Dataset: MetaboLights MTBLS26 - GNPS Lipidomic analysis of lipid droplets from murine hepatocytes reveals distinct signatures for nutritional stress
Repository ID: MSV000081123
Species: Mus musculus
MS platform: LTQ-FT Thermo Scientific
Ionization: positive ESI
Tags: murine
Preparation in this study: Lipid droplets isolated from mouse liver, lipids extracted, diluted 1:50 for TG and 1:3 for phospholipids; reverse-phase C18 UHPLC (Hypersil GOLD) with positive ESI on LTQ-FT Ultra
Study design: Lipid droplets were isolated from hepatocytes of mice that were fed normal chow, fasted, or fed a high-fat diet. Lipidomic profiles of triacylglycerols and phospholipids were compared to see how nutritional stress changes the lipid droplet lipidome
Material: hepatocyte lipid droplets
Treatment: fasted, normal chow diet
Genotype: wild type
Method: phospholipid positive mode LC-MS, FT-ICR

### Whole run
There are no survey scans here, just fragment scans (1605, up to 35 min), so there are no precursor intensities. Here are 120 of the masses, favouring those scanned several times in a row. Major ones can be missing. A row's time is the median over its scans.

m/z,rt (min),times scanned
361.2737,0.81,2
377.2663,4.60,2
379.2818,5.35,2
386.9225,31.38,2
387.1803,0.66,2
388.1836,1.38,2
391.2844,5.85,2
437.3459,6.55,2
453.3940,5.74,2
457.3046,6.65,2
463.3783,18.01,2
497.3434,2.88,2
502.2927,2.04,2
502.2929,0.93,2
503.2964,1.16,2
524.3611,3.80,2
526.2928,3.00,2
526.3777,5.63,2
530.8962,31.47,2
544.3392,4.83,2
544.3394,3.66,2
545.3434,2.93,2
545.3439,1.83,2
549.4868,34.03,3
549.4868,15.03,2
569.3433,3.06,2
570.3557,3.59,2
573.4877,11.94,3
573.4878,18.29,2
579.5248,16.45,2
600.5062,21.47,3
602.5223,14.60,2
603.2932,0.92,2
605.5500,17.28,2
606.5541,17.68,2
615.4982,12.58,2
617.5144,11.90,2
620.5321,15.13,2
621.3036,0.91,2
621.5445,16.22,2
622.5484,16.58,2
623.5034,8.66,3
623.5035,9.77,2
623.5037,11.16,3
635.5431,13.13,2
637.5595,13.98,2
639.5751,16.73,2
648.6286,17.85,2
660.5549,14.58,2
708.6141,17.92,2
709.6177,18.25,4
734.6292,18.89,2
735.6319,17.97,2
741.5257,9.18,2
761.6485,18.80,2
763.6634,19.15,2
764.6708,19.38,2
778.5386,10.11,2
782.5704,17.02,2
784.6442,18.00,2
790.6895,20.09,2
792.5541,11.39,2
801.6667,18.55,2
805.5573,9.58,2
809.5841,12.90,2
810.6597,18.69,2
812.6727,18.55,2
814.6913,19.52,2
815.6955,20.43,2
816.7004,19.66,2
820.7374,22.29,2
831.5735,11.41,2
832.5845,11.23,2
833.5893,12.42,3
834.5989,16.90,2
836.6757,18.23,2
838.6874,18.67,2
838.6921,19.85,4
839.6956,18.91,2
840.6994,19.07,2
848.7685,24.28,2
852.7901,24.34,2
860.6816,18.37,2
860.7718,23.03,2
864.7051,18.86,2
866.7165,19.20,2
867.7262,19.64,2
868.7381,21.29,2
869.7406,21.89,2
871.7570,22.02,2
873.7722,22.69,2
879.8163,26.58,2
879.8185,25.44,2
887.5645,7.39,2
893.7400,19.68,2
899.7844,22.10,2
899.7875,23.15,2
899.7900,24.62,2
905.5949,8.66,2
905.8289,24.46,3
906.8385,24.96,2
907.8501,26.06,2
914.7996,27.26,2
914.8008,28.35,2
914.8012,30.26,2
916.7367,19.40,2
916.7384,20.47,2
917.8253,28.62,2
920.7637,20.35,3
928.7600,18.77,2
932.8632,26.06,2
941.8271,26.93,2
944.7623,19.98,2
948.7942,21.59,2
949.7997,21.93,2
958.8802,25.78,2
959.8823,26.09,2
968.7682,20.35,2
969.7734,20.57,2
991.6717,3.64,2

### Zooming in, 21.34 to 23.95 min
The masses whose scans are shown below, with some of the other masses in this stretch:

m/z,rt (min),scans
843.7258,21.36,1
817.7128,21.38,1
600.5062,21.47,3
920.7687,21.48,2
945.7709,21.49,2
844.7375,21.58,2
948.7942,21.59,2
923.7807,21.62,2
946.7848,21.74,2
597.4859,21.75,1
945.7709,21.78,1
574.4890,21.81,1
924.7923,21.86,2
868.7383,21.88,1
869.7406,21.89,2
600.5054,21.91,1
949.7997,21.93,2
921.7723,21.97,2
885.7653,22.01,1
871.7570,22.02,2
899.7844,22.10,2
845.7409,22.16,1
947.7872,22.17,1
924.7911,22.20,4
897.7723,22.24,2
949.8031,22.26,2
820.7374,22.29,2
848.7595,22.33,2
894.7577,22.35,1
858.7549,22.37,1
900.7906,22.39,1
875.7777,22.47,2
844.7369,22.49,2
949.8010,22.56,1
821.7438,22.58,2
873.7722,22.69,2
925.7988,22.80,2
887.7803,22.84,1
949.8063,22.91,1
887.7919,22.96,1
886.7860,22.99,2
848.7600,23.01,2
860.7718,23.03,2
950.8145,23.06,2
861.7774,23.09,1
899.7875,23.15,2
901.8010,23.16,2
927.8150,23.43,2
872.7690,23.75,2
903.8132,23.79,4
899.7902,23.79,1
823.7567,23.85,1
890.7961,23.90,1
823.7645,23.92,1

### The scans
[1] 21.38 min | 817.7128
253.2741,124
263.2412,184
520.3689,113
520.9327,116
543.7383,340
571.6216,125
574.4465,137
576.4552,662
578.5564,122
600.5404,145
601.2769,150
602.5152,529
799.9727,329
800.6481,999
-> Tentative composition C51H94NO6+. The selected precursor is its M+1 isotope peak.

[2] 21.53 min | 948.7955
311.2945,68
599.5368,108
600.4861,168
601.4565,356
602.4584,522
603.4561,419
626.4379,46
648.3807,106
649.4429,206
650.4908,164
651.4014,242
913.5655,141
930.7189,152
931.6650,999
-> Tentative composition C61H106NO6+. This scan alone may not settle the call. Much of the strong signal is not assigned to this ion.

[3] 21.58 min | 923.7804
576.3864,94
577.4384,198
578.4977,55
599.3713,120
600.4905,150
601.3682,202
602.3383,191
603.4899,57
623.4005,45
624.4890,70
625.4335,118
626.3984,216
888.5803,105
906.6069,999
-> Tentative composition C59H104NO6+. The selected precursor is its M+1 isotope peak.

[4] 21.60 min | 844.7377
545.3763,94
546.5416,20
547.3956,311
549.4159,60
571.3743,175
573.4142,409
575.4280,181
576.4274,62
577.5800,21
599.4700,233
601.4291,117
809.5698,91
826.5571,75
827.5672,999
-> Tentative composition C53H98NO6+. This scan alone may not settle the call. Much of the strong signal is not assigned to this ion.

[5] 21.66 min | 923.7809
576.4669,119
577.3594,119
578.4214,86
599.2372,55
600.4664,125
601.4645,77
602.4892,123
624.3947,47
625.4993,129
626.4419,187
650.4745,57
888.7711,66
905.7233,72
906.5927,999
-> Tentative composition C59H104NO6+. The selected precursor is its M+1 isotope peak.

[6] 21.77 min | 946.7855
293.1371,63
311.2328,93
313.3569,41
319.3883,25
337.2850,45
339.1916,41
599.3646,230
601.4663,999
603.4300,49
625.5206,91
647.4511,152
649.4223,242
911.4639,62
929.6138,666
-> Tentative composition C61H104NO6+.
Annotated peaks: 625.5206 = C41H69O4+; 601.4663 = C41H61O3+; 293.1371 = C16H21O5+

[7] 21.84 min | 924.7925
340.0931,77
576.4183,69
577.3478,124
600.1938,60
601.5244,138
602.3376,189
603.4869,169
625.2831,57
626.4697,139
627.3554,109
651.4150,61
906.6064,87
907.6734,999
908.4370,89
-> Tentative composition C59H106NO6+. This scan alone may not settle the call. Much of the strong signal is not assigned to this ion.

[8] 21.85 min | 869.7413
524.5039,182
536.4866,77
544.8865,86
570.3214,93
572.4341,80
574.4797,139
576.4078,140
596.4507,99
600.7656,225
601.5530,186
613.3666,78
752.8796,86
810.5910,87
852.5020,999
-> Tentative composition C55H98NO6+. The selected precursor is its M+1 isotope peak.

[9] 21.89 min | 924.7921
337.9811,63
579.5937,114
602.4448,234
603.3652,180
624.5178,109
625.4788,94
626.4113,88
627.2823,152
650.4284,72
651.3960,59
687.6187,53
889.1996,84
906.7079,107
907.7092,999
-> Tentative composition C59H106NO6+. This scan alone may not settle the call. Much of the strong signal is not assigned to this ion.

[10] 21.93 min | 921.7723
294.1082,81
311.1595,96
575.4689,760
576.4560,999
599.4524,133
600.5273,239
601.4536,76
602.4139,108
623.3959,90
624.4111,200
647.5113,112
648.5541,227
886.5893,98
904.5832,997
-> Tentative composition C63H101O4+.

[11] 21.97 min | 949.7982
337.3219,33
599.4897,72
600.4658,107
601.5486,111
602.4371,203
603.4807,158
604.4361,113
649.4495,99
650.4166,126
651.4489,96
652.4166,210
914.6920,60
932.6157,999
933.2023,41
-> Tentative composition C61H106NO6+. The selected precursor is its M+1 isotope peak.

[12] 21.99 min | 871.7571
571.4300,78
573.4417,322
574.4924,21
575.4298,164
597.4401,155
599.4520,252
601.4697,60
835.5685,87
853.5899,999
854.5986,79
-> Tentative composition C55H100NO6+. The selected precursor is its M+1 isotope peak.

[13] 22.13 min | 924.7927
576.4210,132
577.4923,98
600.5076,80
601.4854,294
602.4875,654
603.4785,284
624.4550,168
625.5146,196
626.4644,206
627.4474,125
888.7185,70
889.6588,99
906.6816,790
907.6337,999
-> Tentative composition C59H106NO6+. This scan alone may not settle the call. Much of the strong signal is not assigned to this ion.

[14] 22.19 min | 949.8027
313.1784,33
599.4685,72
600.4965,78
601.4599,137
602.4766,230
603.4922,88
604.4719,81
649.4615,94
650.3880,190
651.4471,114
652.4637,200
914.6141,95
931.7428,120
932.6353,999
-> Tentative composition C61H106NO6+. The selected precursor is its M+1 isotope peak.

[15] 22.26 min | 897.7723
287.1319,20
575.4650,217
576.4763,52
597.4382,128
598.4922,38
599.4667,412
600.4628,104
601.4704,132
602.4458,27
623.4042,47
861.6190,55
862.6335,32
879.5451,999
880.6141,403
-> Tentative composition C57H102NO6+. The selected precursor is its M+1 isotope peak.

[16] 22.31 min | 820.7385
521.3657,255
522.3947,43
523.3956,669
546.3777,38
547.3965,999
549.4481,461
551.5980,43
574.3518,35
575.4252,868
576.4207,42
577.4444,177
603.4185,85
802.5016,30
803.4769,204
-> Tentative composition C51H98NO6+. This scan alone may not settle the call. Much of the strong signal is not assigned to this ion.

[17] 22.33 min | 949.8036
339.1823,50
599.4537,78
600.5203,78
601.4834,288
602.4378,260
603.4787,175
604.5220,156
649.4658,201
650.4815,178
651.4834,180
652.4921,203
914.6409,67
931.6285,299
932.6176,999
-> Tentative composition C61H106NO6+. The selected precursor is its M+1 isotope peak.

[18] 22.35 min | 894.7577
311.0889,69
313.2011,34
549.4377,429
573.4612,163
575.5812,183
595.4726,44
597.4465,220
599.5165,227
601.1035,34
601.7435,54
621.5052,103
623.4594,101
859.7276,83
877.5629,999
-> Tentative composition C57H100NO6+.
Annotated peaks: 621.5052 = C38H69O6+; 597.4465 = C38H61O5+; 595.4726 = C39H63O4+; 575.5812 = C39H75O2+; 311.0889 = C18H15O5+

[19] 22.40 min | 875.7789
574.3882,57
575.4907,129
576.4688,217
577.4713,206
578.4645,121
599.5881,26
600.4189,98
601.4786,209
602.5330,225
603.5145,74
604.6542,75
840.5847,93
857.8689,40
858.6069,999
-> Tentative composition C54H103N2O6+. This ion alone may not settle the call. Much of the strong signal is not assigned to this ion.

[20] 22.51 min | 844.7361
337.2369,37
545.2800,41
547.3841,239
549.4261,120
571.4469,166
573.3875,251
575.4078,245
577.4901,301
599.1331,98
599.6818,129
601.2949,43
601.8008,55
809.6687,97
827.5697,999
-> Tentative composition C53H98NO6+. This scan alone may not settle the call. Much of the strong signal is not assigned to this ion.

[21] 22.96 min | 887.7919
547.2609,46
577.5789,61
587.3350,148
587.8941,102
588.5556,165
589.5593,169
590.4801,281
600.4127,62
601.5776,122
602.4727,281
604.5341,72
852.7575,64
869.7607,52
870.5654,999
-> Tentative composition C56H104NO6+. The selected precursor is its M+1 isotope peak.

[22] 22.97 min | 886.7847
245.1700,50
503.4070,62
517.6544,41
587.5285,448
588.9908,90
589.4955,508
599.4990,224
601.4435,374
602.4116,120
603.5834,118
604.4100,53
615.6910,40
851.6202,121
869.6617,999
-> Tentative composition C56H104NO6+. Much of the strong signal is not assigned to this ion.

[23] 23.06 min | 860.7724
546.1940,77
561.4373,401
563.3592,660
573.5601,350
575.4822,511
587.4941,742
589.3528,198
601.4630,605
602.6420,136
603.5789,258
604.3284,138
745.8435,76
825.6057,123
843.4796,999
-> Tentative composition C54H102NO6+. Much of the strong signal is not assigned to this ion.

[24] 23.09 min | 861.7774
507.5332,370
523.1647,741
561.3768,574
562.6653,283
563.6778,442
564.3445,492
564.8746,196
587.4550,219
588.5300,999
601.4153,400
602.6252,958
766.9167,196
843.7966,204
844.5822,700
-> Tentative composition C54H102NO6+. The selected precursor is its M+1 isotope peak.

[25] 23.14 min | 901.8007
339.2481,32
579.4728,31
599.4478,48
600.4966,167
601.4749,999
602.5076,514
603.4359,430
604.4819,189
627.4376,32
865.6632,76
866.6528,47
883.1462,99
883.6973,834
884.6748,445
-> Tentative composition C56H105N2O6+. This ion alone may not settle the call.
Annotated peaks: 600.4966 = C38H66NO4+

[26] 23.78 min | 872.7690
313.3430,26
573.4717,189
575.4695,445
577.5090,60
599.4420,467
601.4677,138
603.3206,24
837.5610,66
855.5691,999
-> Tentative composition C55H102NO6+. Much of the strong signal is not assigned to this ion.

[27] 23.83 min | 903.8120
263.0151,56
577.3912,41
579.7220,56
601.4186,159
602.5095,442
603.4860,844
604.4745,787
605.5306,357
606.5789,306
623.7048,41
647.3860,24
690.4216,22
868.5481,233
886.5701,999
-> Tentative composition C57H108NO6+. The selected precursor is its M+1 isotope peak.

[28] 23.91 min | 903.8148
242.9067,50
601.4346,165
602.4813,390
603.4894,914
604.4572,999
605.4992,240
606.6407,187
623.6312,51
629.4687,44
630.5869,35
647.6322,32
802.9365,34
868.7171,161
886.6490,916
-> Tentative composition C57H108NO6+. The selected precursor is its M+1 isotope peak.

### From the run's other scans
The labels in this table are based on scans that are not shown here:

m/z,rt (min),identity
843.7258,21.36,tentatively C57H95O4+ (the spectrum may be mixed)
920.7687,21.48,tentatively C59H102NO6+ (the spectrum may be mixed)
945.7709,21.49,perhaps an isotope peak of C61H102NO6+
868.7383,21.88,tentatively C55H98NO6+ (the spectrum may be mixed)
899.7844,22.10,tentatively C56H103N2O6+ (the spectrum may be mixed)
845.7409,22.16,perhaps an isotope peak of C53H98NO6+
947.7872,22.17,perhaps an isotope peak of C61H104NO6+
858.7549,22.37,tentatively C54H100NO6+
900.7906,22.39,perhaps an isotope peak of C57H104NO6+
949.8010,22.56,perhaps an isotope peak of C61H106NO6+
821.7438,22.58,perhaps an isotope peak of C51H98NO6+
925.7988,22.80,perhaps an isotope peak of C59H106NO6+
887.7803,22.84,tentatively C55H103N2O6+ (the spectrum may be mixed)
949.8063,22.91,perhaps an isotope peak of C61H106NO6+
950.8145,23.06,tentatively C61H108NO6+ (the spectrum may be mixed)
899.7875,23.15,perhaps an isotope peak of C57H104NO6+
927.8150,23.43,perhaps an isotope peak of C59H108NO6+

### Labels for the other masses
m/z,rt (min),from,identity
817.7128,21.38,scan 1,perhaps an isotope peak of C51H94NO6+
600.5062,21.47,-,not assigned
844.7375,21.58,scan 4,tentatively C53H98NO6+ (the spectrum may be mixed)
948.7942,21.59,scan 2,tentatively C61H106NO6+ (the spectrum may be mixed)
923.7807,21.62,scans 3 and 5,perhaps an isotope peak of C59H104NO6+
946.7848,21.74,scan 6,tentatively C61H104NO6+
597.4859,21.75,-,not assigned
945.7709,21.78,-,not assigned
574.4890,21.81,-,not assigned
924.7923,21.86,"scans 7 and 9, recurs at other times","tentatively C59H106NO6+ (the spectrum may be mixed) (perhaps background, or a peak's tail)"
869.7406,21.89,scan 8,perhaps an isotope peak of C55H98NO6+
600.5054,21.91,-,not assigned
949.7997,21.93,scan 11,perhaps an isotope peak of C61H106NO6+
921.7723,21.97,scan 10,tentatively C63H101O4+
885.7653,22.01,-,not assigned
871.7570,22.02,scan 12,perhaps an isotope peak of C55H100NO6+
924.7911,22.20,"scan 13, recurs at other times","tentatively C59H106NO6+ (the spectrum may be mixed) (perhaps background, or a peak's tail)"
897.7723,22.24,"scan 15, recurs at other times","perhaps an isotope peak of C57H102NO6+ (perhaps background, or a peak's tail)"
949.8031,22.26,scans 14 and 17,perhaps an isotope peak of C61H106NO6+
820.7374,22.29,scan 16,tentatively C51H98NO6+ (the spectrum may be mixed)
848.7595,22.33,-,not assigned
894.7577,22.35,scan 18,tentatively C57H100NO6+
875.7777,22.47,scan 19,tentatively C54H103N2O6+ (the spectrum may be mixed)
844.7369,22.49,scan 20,tentatively C53H98NO6+ (the spectrum may be mixed)
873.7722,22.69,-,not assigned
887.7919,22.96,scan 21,perhaps an isotope peak of C56H104NO6+
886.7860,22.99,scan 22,tentatively C56H104NO6+ (the spectrum may be mixed)
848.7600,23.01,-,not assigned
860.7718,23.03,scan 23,tentatively C54H102NO6+ (the spectrum may be mixed)
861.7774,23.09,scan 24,perhaps an isotope peak of C54H102NO6+
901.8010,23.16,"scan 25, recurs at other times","tentatively C56H105N2O6+ (perhaps background, or a peak's tail)"
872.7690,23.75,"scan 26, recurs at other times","tentatively C55H102NO6+ (the spectrum may be mixed) (perhaps background, or a peak's tail)"
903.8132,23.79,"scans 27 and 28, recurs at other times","perhaps an isotope peak of C57H108NO6+ (perhaps background, or a peak's tail)"
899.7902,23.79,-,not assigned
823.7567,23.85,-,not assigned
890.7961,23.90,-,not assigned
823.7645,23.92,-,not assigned